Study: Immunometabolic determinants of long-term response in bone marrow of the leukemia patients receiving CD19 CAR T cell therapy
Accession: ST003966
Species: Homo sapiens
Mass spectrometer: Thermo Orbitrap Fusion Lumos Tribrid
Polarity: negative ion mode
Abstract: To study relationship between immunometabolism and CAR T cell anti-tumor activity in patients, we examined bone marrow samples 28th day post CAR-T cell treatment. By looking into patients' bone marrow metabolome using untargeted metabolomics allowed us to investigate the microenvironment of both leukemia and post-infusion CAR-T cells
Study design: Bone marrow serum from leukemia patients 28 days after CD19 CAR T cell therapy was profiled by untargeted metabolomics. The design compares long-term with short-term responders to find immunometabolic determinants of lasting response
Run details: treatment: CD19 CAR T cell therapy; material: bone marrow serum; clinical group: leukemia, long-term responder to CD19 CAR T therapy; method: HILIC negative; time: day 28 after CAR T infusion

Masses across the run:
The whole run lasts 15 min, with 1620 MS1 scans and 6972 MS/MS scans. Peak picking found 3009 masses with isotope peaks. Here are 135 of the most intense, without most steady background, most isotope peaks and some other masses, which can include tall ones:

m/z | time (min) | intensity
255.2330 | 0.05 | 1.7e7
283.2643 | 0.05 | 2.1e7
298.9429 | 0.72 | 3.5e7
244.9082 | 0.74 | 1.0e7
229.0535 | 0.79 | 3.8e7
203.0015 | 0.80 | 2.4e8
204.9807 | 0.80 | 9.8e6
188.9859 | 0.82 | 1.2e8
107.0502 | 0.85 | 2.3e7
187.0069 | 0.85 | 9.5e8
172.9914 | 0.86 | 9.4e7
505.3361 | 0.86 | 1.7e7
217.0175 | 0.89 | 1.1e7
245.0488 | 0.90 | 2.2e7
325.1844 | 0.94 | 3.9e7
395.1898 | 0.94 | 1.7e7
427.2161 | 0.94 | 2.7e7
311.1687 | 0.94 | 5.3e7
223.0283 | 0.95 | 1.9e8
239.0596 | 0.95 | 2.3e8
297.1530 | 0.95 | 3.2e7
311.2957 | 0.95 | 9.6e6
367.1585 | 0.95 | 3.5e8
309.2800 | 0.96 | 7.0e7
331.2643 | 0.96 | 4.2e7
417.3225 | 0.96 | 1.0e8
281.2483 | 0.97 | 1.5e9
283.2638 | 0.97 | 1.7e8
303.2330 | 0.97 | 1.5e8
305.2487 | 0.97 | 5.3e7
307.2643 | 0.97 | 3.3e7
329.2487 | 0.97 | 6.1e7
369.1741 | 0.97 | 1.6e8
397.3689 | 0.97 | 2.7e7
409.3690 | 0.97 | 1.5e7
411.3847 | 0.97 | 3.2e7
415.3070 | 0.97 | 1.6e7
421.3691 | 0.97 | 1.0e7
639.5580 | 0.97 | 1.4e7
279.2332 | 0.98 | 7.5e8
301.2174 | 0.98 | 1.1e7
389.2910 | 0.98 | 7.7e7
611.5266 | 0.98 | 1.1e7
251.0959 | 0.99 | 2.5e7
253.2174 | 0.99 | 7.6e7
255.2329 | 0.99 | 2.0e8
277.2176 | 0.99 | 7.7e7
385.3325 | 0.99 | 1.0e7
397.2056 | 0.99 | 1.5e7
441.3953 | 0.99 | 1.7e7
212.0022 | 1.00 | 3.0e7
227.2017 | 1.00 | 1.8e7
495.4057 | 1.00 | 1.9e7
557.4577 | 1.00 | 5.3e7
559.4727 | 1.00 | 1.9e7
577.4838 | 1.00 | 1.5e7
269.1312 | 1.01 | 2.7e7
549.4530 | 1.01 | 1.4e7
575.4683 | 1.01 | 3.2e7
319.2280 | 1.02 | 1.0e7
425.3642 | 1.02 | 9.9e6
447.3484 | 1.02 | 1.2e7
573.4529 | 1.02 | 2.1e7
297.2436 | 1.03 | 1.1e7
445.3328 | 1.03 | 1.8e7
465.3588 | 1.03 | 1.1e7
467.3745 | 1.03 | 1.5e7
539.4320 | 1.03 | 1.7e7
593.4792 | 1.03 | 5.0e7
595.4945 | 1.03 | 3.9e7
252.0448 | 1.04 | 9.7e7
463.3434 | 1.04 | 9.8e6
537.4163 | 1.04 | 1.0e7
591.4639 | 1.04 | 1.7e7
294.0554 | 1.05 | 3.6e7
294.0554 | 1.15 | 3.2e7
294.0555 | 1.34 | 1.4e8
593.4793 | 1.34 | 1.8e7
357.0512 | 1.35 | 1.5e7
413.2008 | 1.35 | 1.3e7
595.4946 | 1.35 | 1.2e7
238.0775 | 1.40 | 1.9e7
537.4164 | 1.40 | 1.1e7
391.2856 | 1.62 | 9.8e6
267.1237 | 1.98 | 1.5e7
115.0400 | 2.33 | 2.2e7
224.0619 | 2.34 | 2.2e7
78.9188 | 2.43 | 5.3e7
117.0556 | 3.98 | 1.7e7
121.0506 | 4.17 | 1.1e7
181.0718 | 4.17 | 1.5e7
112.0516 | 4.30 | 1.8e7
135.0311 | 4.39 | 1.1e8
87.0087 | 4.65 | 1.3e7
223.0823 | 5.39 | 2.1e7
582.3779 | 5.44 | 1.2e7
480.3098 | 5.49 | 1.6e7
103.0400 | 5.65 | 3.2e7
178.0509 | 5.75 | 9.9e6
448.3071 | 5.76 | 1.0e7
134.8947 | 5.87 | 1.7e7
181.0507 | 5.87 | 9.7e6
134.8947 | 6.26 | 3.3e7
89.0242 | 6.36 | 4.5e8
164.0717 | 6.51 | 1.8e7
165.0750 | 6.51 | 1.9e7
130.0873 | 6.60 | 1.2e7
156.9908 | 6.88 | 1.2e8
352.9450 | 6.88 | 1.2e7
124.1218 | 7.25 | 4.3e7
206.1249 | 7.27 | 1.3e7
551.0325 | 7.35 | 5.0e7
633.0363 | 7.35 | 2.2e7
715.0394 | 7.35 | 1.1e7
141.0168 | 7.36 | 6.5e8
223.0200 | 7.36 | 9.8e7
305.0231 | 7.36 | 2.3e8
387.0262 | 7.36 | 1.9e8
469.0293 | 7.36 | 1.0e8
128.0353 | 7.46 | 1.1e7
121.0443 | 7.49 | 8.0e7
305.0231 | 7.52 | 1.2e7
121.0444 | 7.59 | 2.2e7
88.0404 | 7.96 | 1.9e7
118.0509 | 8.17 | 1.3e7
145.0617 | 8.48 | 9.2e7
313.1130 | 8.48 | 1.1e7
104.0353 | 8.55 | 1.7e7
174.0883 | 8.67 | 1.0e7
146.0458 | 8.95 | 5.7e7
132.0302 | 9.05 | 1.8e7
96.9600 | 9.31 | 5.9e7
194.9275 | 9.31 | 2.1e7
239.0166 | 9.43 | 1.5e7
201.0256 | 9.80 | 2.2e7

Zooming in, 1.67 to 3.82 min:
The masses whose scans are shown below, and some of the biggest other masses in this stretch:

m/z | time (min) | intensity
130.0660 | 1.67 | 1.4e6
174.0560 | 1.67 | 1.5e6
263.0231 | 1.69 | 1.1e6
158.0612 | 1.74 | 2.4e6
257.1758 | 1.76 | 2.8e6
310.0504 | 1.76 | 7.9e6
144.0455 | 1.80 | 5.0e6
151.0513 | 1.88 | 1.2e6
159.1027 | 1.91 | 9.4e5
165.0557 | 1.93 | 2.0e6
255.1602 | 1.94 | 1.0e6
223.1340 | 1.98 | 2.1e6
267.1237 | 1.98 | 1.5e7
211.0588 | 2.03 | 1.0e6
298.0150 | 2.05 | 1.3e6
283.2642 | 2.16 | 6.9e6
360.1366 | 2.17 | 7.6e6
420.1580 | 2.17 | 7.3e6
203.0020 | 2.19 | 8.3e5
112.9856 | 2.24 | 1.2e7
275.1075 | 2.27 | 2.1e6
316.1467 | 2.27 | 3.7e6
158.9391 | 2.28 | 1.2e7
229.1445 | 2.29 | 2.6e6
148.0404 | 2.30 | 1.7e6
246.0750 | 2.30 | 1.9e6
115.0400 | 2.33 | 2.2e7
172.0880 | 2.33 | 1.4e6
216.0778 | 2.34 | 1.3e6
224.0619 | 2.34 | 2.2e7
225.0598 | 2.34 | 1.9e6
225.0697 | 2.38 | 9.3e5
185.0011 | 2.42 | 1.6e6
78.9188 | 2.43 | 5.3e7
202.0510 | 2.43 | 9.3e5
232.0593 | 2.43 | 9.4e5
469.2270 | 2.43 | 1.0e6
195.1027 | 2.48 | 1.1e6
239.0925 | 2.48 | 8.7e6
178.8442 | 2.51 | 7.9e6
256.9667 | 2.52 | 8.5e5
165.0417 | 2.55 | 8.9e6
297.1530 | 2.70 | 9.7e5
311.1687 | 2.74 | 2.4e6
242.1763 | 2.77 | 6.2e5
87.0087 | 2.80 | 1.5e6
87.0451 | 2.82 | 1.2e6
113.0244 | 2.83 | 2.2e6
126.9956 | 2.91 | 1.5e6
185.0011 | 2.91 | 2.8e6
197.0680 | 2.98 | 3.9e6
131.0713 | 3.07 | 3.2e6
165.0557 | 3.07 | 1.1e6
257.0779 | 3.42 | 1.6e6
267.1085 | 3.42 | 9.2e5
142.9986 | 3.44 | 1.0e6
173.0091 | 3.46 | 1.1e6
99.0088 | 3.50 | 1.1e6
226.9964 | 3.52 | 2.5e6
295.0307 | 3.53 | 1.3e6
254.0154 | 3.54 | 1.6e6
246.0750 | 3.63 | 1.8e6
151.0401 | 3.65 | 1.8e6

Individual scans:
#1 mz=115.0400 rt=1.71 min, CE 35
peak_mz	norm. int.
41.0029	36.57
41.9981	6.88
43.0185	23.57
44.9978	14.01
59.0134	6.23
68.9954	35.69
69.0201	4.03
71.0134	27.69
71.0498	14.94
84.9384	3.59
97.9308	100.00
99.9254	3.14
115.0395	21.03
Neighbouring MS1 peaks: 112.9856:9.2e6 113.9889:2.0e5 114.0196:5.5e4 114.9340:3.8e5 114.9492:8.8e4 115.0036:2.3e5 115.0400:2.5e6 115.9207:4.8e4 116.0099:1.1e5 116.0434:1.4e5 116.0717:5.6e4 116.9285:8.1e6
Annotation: The ion is C5H7O3-.

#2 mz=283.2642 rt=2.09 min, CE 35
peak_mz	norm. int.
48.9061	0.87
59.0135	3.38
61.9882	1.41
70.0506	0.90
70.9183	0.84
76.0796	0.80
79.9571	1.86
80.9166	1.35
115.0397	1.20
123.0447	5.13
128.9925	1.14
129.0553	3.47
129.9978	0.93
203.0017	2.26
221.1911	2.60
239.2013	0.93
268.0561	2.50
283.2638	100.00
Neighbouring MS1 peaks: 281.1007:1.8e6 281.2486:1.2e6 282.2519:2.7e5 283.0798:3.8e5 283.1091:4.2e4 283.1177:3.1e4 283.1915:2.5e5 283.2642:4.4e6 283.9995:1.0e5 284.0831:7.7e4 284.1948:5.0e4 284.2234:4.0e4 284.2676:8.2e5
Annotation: The ion is C18H35O2-.

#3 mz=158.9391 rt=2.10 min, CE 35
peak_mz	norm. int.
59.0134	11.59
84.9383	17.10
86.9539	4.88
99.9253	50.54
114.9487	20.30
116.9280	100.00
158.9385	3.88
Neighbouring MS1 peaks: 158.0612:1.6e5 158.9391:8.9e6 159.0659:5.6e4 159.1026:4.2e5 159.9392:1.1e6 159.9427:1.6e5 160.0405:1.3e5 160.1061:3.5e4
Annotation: Reads as inorganic or metal-containing ion.

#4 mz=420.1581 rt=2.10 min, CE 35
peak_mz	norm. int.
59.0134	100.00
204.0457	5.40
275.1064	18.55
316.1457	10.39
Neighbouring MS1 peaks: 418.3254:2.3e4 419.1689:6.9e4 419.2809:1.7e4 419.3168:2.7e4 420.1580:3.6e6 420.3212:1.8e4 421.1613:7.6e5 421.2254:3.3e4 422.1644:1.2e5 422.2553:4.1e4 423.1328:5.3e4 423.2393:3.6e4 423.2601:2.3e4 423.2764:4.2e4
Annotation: Tentatively Levofloxacin, CC1COc2c(N3CCN(C)CC3)c(F)cc3c(=O)c(C(=O)O)cn1c23 (C18H20FN3O4, [M+CH3COO]-). Likely class: Quinolines and derivatives.
Peaks:
  59.0134: C2H3O2-
  204.0457: C11H7FNO2-
  275.1064: C19H15O2-
  316.1457: C17H19FN3O2- loss of C3H4O4
Chance of each structure for C18H20FN3O4 [M+CH3COO]-:
  Levofloxacin, CC1COc2c(N3CCN(C)CC3)c(F)cc3c(=O)c(C(=O)O)cn1c23: 0.56
  CC1CN(c2c(F)cc3c(=O)c(C(=O)O)cn(C4CC4)c3c2O)CCN1: 0.09
  CC1CN(c2cc3c(c(O)c2F)c(=O)c(C(=O)O)cn3C2CC2)CCN1: 0.06
  CC1CN(c2c(F)cc3c(=O)c(C(=O)O)cn4c3c2OCC4C)CCN1: 0.05
  none of these: 0.24

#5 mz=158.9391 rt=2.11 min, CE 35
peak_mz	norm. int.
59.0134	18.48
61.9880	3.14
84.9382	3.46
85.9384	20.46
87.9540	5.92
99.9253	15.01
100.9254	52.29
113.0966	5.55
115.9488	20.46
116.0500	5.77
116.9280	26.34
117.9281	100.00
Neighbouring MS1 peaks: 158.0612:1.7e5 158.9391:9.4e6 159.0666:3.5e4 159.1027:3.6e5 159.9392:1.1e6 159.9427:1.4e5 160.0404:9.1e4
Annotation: Reads as inorganic or metal-containing ion.

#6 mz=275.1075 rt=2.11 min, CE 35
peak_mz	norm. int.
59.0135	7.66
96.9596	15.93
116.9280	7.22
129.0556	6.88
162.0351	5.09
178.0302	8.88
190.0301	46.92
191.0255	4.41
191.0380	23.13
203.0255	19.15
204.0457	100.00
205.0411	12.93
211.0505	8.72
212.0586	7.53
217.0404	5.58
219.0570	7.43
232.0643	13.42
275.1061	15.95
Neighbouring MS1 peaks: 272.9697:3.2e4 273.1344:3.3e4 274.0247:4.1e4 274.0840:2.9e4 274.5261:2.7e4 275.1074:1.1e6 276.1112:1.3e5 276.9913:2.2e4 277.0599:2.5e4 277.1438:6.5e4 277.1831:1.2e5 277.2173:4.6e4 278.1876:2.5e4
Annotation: Fragments with one fitting formula: 129.0556 C6H9O3-, 59.0135 C2H3O2-.

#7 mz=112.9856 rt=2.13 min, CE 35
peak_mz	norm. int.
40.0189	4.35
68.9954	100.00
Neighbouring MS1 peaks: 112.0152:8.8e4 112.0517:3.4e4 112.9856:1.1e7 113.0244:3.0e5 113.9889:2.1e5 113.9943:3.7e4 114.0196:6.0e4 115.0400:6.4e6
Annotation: [M-H]- of C2HF3O2; a weak lead is Trifluoroacetic acid, O=C(O)C(F)(F)F or something close to it. Likely class: Carboxylic acids and derivatives.
Peaks:
  68.9954: CF3- loss of CO2
Chance of each structure for C2HF3O2 [M-H]-:
  Trifluoroacetic acid, O=C(O)C(F)(F)F: 0.49
  none of these: 0.51

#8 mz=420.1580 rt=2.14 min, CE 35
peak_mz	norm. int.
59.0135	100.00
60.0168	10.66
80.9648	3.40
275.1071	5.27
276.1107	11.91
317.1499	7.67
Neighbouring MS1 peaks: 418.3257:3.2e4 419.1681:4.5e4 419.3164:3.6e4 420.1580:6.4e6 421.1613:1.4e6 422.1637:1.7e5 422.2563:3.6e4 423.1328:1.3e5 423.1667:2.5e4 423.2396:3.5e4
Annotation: Tentatively Levofloxacin, CC1COc2c(N3CCN(C)CC3)c(F)cc3c(=O)c(C(=O)O)cn1c23 (C18H20FN3O4, [M+CH3COO]-). Likely class: Quinolines and derivatives.
Peaks:
  59.0135: C2H3O2-
Chance of each structure for C18H20FN3O4 [M+CH3COO]-:
  Levofloxacin, CC1COc2c(N3CCN(C)CC3)c(F)cc3c(=O)c(C(=O)O)cn1c23: 0.54
  CC1CN(c2c(F)cc3c(=O)c(C(=O)O)cn(C4CC4)c3c2O)CCN1: 0.09
  CC1CN(c2cc3c(c(O)c2F)c(=O)c(C(=O)O)cn3C2CC2)CCN1: 0.06
  CC1CN(c2c(F)cc3c(=O)c(C(=O)O)cn4c3c2OCC4C)CCN1: 0.05
  none of these: 0.26

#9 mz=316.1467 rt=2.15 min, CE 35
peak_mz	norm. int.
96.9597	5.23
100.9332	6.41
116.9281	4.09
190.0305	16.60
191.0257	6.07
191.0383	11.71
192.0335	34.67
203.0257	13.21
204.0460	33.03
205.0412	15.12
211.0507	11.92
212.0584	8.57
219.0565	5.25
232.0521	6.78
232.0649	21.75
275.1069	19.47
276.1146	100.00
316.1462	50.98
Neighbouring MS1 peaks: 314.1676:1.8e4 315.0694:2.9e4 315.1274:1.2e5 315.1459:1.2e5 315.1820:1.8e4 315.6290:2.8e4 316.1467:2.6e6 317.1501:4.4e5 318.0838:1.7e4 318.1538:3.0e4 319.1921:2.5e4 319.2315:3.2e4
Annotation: Ranked ion formulas (unconfirmed): C17H19FN3O2- 0.13.

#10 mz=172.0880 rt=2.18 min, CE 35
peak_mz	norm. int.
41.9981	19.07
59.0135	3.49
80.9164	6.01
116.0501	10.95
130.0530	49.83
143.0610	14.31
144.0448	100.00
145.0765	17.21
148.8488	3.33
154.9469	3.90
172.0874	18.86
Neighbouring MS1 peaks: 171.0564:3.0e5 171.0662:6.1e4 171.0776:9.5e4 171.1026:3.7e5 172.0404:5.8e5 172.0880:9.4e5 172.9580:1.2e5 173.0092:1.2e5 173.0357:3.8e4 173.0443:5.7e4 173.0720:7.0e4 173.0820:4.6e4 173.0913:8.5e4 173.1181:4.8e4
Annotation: Ion formula probably C10H10N3-.

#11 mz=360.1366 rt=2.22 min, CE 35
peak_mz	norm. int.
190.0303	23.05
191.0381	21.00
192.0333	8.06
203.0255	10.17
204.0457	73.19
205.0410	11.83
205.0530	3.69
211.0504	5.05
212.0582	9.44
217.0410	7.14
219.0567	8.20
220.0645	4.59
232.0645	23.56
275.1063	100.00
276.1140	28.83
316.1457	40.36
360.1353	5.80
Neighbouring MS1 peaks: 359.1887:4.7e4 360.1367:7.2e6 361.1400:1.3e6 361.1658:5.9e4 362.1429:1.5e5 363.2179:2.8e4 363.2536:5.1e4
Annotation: Comes out with scan 4, and the two masses fit one molecule, C18H20FN3O4, as [M+CH3COO]- there and [M-H]- here. Tentatively Levofloxacin, CC1COc2c(N3CCN(C)CC3)c(F)cc3c(=O)c(C(=O)O)cn1c23 (C18H20FN3O4, [M-H]-). Likely class: Quinolines and derivatives.
Peaks:
  190.0303: C10H5FNO2- loss of C8H14N2O2
  191.0381: C10H6FNO2-•
  204.0457: C11H7FNO2- loss of C7H12N2O2
  205.0410: C10H6FN2O2- loss of C8H13NO2
  211.0504: C12H7N2O2- loss of C6H12FNO2
  217.0410: C11H6FN2O2- loss of C7H13NO2
  219.0567: C11H8FN2O2- loss of C7H11NO2
  232.0645: C12H9FN2O2-•
  275.1063: C14H14FN3O2-•
  276.1140: C14H15FN3O2- loss of C4H4O2
  316.1457: C17H19FN3O2- loss of CO2
  360.1353: C18H19FN3O4- (precursor)
Chance of each structure for C18H20FN3O4 [M-H]-:
  Levofloxacin, CC1COc2c(N3CCN(C)CC3)c(F)cc3c(=O)c(C(=O)O)cn1c23: 0.64
  CC1CN(c2c(F)cc3c(=O)c(C(=O)O)cn(C4CC4)c3c2O)CCN1: 0.07
  CC1CN(c2c(F)cc3c(=O)c(C(=O)O)cn4c3c2OCC4C)CCN1: 0.06
  none of these: 0.23

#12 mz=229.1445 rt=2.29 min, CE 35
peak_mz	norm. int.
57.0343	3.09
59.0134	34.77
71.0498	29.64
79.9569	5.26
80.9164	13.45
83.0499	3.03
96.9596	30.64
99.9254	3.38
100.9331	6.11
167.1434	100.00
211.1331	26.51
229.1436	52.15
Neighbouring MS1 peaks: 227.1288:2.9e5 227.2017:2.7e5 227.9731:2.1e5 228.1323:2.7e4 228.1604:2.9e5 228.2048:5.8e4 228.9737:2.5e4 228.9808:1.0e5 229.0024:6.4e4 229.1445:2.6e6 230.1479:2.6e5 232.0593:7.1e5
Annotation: Likely formula C12H22O4 ([M-H]-, ion C12H21O4-). Likely class: Fatty Acyls.
Peaks:
  59.0134: C2H3O2- loss of C10H18O2
  71.0498: C4H7O- loss of C8H14O3
  167.1434: C11H19O- loss of CH2O3
  211.1331: C12H19O3- loss of H2O
  229.1436: C12H21O4- (precursor)

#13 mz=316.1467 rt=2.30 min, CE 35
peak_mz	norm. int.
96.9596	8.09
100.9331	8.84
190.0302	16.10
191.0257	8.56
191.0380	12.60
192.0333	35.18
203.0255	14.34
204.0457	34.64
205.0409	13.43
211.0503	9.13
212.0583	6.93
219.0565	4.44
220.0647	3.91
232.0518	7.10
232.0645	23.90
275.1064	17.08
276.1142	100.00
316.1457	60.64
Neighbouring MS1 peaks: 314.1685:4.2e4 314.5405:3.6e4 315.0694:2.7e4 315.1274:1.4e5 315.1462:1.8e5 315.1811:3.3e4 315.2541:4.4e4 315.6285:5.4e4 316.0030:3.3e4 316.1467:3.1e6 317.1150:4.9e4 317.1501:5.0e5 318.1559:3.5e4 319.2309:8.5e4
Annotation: Ranked ion formulas (unconfirmed): C17H19FN3O2- 0.34.

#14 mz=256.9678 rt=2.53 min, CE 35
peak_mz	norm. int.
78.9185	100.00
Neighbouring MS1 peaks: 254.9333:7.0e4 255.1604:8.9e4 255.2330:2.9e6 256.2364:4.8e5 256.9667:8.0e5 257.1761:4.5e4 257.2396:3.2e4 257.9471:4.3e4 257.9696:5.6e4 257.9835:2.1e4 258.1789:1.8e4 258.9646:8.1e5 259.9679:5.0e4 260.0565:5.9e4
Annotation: Ion formula probably C6H10BrO6-.
Peaks:
  78.9185: Br- loss of C6H10O6
Chance of each structure:
  3-bromo-5-(hydroxymethyl)oxolane-2,4-diol, OCC1OC(O)C(Br)C1O as [M+HCOO]-: 0.09
  5-bromo-2,3,4-trihydroxypentanal, O=CC(O)C(O)C(O)CBr as [M+HCOO]-: 0.05
  5-bromooxane-2,3,4-triol, OC1OCC(Br)C(O)C1O as [M+HCOO]-: 0.04
  2,3,4,5,6-pentahydroxyhexanoyl bromide, O=C(Br)C(O)C(O)C(O)C(O)CO as [M-H]-: 0.04
  none of these: 0.78

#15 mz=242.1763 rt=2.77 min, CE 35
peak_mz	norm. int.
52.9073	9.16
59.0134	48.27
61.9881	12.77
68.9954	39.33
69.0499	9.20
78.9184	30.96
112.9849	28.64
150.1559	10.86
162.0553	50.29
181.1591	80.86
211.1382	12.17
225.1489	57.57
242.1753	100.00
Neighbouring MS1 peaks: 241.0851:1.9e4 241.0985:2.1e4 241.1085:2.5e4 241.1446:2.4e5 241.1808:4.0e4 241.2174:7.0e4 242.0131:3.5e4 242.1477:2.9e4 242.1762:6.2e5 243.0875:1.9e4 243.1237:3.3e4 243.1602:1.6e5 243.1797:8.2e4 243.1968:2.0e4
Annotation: The ion is C13H24NO3-.
Peaks:
  59.0134: C2H3O2- loss of C11H21NO
  181.1591: C12H21O- loss of CH3NO2
  225.1489: C13H21O3- loss of NH3
  242.1753: C13H24NO3- (precursor)

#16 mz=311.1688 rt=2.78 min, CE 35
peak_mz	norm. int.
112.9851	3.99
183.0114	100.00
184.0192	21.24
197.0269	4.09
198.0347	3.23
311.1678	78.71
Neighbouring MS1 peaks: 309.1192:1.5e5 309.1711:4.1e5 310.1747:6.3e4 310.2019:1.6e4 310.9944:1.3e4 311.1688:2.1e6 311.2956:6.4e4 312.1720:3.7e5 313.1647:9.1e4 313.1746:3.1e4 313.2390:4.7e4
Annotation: Likely formula C17H28O3S ([M-H]-, ion C17H27O3S-). Likely class: Benzene and substituted derivatives.
Peaks:
  183.0114: C8H7O3S- loss of C9H20
  184.0192: C8H8O3S-•
  197.0269: C9H9O3S- loss of C8H18
  311.1678: C17H27O3S- (precursor)
Chance of each structure for C17H28O3S [M-H]-:
  4-undecan-3-ylbenzenesulfonic acid, CCCCCCCCC(CC)c1ccc(S(=O)(=O)O)cc1: 0.13
  4-undecan-6-ylbenzenesulfonic acid, CCCCCC(CCCCC)c1ccc(S(=O)(=O)O)cc1: 0.11
  C11-LAS, CCCCCCC(CCCC)c1ccc(S(=O)(=O)O)cc1: 0.07
  4-undecan-2-ylbenzenesulfonic acid, CCCCCCCCCC(C)c1ccc(S(=O)(=O)O)cc1: 0.07
  none of these: 0.62

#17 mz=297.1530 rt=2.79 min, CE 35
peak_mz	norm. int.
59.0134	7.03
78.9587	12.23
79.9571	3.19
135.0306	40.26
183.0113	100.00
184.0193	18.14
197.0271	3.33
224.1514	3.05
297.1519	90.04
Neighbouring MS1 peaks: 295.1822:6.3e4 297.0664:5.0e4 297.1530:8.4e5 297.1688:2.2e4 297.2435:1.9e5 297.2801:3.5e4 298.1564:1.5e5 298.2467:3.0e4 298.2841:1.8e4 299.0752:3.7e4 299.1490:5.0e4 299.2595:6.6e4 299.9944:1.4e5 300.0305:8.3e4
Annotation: Likely formula C16H26O3S ([M-H]-, ion C16H25O3S-). Likely class: Benzene and substituted derivatives.
Peaks:
  59.0134: C2H3O2-
  183.0113: C8H7O3S- loss of C8H18
  184.0193: C8H8O3S-•
  297.1519: C16H25O3S- (precursor)
Chance of each structure for C16H26O3S [M-H]-:
  4-decan-2-ylbenzenesulfonic acid, CCCCCCCCC(C)c1ccc(S(=O)(=O)O)cc1: 0.06
  4-decan-3-ylbenzenesulfonic acid, CCCCCCCC(CC)c1ccc(S(=O)(=O)O)cc1: 0.06
  none of these: 0.88

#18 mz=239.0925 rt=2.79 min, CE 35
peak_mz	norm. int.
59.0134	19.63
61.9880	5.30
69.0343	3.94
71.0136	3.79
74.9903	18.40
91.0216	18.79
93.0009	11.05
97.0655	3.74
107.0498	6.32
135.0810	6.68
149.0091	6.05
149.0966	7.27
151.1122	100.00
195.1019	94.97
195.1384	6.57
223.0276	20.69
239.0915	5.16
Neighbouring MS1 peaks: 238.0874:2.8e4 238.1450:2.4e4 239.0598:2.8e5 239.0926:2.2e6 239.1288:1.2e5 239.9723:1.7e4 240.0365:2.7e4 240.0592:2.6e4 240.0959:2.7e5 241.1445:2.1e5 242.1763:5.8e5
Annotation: Likely formula C12H16O5 ([M-H]-, ion C12H15O5-).
Peaks:
  59.0134: C2H3O2- loss of C10H12O3
  107.0498: C7H7O- loss of C5H8O4
  135.0810: C9H11O- loss of C3H4O4
  149.0966: C10H13O- loss of C2H2O4
  151.1122: C10H15O- loss of C2O4
  195.1019: C11H15O3- loss of CO2
  239.0915: C12H15O5- (precursor)

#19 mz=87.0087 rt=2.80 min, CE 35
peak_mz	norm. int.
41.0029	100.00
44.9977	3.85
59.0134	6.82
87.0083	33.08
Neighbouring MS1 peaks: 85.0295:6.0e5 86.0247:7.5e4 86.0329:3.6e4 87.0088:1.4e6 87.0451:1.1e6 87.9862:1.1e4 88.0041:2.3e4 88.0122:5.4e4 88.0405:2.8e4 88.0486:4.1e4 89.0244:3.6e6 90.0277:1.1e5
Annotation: The ion is C3H3O3-.
Peaks:
  41.0029: C2HO- loss of CH2O2
  59.0134: C2H3O2- loss of CO
  87.0083: C3H3O3- (precursor)

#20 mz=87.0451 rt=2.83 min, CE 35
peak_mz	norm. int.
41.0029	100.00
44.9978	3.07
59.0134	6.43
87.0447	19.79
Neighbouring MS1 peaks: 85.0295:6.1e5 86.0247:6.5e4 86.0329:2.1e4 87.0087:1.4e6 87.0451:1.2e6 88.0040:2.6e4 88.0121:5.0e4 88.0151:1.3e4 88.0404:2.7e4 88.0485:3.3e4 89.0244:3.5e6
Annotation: Tentatively butyrate, CCCC(=O)O (C4H8O2, [M-H]-). Likely class: Fatty Acyls. The spectrum may be mixed.
Peaks:
  41.0029: C2HO- loss of C2H6O
  59.0134: C2H3O2- loss of C2H4
  87.0447: C4H7O2- (precursor)
Chance of each structure for C4H8O2 [M-H]-:
  butyrate, CCCC(=O)O: 0.64
  isobutanoate, CC(C)C(=O)O: 0.16
  none of these: 0.20

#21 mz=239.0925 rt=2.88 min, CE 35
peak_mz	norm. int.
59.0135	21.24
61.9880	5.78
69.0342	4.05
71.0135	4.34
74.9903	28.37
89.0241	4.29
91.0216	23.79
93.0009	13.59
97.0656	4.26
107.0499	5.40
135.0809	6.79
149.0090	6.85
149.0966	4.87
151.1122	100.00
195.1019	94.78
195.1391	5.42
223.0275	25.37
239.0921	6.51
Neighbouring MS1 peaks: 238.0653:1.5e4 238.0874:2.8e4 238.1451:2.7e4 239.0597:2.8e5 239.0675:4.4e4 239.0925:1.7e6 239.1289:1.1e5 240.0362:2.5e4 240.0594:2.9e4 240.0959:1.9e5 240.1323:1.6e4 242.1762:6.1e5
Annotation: Likely formula C12H16O5 ([M-H]-, ion C12H15O5-).
Peaks:
  59.0135: C2H3O2- loss of C10H12O3
  69.0342: C4H5O- loss of C8H10O4
  71.0135: C3H3O2- loss of C9H12O3
  89.0241: C3H5O3- loss of C9H10O2
  97.0656: C6H9O- loss of C6H6O4
  107.0499: C7H7O- loss of C5H8O4
  135.0809: C9H11O- loss of C3H4O4
  149.0966: C10H13O- loss of C2H2O4
  151.1122: C10H15O- loss of C2O4
  195.1019: C11H15O3- loss of CO2
  239.0921: C12H15O5- (precursor)

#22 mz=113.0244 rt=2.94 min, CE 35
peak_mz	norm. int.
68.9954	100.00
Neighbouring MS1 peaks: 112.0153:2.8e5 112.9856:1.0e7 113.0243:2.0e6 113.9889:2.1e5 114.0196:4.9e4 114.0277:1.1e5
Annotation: Likely formula C5H6O3 ([M-H]-, ion C5H5O3-). Much of the strong signal is not assigned to this ion. The spectrum may be mixed.

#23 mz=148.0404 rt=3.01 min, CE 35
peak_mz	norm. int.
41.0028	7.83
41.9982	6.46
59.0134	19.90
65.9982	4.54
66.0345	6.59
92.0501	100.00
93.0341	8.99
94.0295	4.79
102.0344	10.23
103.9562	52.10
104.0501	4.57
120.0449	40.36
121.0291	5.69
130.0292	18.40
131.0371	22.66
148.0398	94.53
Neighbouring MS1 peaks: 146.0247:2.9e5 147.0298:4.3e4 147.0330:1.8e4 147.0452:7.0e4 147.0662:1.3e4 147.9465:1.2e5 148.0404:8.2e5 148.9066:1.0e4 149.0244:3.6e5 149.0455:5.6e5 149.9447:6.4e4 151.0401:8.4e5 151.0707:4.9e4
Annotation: Neutral losses: H2O to 130.0292, CO to 120.0449, CH2O2 to 102.0344. Fragments with one fitting formula: 102.0344 C7H4N-, 93.0341 C6H5O-, 92.0501 C6H6N-, 66.0345 C4H4N-, 41.0028 C2HO-.

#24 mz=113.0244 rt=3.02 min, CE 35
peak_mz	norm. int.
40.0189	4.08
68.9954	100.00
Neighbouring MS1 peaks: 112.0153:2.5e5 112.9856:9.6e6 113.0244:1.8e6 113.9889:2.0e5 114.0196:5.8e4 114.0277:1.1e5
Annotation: Likely formula C5H6O3 ([M-H]-, ion C5H5O3-). Much of the strong signal is not assigned to this ion. The spectrum may be mixed.

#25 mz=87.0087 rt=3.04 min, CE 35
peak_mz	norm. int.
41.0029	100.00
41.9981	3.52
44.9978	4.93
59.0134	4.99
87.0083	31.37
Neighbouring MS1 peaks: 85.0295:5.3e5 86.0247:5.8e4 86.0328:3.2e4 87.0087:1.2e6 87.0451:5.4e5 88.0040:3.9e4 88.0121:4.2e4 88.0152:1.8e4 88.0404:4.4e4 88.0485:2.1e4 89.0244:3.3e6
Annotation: The ion is C3H3O3-.
Peaks:
  41.0029: C2HO- loss of CH2O2
  44.9978: CHO2- loss of C2H2O
  59.0134: C2H3O2- loss of CO
  87.0083: C3H3O3- (precursor)

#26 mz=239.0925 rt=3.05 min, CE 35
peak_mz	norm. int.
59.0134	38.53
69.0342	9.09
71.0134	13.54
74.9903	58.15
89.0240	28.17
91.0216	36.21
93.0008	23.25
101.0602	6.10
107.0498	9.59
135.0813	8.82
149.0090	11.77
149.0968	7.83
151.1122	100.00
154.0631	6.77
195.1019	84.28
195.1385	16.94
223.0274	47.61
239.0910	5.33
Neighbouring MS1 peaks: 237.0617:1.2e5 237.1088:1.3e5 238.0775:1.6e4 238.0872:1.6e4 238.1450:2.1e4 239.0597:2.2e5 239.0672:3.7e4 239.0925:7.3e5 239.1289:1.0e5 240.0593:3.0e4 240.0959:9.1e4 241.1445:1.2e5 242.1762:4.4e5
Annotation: Likely formula C12H16O5 ([M-H]-, ion C12H15O5-).
Peaks:
  59.0134: C2H3O2- loss of C10H12O3
  69.0342: C4H5O- loss of C8H10O4
  71.0134: C3H3O2- loss of C9H12O3
  89.0240: C3H5O3- loss of C9H10O2
  101.0602: C5H9O2- loss of C7H6O3
  107.0498: C7H7O- loss of C5H8O4
  135.0813: C9H11O- loss of C3H4O4
  149.0968: C10H13O- loss of C2H2O4
  151.1122: C10H15O- loss of C2O4
  195.1019: C11H15O3- loss of CO2
  239.0910: C12H15O5- (precursor)

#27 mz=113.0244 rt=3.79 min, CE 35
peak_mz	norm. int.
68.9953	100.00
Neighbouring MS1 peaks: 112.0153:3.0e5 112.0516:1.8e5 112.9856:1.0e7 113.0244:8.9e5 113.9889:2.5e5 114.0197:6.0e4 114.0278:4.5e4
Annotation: Likely formula C5H6O3 ([M-H]-, ion C5H5O3-). Much of the strong signal is not assigned to this ion. The spectrum may be mixed.

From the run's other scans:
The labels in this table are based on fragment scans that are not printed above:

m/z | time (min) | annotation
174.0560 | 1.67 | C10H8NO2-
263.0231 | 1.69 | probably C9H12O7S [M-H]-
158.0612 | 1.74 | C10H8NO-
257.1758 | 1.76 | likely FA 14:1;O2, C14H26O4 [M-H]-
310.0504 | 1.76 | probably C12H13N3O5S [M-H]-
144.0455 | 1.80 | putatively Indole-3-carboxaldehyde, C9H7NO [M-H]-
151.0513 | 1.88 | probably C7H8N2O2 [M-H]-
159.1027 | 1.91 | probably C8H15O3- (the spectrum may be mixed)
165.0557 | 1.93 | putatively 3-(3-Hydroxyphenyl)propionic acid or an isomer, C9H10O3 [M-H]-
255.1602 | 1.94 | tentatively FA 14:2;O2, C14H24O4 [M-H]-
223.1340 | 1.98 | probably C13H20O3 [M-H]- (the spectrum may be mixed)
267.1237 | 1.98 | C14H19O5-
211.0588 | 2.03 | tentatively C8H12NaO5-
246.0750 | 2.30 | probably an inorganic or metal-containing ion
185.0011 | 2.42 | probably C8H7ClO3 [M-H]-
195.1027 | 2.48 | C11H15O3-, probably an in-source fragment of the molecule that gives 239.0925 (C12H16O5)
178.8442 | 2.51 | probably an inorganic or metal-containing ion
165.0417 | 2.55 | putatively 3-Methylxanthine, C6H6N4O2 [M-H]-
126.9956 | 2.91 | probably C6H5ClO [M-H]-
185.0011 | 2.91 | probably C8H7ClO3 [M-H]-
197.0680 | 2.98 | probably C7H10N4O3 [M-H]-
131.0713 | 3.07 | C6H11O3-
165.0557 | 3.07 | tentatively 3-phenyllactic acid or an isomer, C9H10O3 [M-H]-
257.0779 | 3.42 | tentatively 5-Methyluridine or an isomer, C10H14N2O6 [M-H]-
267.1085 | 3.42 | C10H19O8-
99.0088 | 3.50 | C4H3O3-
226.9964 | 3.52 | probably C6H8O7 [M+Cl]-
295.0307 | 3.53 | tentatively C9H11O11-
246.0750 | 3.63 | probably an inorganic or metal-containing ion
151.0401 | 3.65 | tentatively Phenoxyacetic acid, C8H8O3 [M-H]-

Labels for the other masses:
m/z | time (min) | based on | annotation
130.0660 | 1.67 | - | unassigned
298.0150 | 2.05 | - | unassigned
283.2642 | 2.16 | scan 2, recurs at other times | probably C18H35O2- (perhaps background, or a peak's tail)
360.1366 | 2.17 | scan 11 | tentatively Levofloxacin, C18H20FN3O4 [M-H]-
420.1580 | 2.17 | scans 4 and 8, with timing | probably [M+CH3COO]- of the molecule that gives 360.1366 (tentatively Levofloxacin)
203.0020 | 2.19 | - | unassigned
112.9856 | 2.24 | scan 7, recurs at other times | tentatively Trifluoroacetic acid or an isomer, C2HF3O2 [M-H]-, usually a lab contaminant (perhaps background, or a peak's tail)
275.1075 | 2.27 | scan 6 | unassigned
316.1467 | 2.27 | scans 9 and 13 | unassigned
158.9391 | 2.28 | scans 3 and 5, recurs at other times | probably an inorganic or metal-containing ion (perhaps background, or a peak's tail)
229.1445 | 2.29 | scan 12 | probably C12H22O4 [M-H]-
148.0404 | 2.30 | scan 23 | unassigned
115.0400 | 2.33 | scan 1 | probably C5H7O3-
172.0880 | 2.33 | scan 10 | tentatively C10H10N3-
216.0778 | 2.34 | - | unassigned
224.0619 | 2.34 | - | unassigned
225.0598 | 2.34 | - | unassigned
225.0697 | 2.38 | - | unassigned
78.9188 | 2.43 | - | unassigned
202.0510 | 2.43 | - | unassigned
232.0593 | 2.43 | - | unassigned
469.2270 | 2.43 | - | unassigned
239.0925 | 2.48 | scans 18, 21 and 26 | probably C12H16O5 [M-H]-
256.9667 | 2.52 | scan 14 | tentatively C6H10BrO6-
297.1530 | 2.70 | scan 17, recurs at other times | probably C16H26O3S [M-H]- (perhaps background, or a peak's tail)
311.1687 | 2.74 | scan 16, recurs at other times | probably C17H28O3S [M-H]- (perhaps background, or a peak's tail)
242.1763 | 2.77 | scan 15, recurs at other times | C13H24NO3- (perhaps background, or a peak's tail)
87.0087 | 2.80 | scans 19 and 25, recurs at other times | C3H3O3- (perhaps background, or a peak's tail)
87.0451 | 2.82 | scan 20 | tentatively butyrate, C4H8O2 [M-H]- (the spectrum may be mixed)
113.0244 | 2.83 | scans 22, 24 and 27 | probably C5H6O3 [M-H]- (the spectrum may be mixed)
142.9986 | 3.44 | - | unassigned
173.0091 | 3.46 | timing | probably [M-H-H2O]- of the molecule that gives 226.9964 (C6H8O7)
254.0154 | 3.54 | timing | probably [M+NO3]- of the molecule that gives 226.9964 (C6H8O7)

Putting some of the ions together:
- At 2.17 min, 2 masses probably come from one molecule, tentatively Levofloxacin (C18H20FN3O4): 360.1366 [M-H]- and 420.1580 [M+CH3COO]-.
- At 2.48 min, 2 masses probably come from one molecule, C12H16O5: 239.0925 [M-H]- and 195.1027 fragment.
- At 3.52 min, 3 masses probably come from one molecule, C6H8O7: 226.9964 [M+Cl]-, 254.0154 [M+NO3]- and 173.0091 [M-H-H2O]-.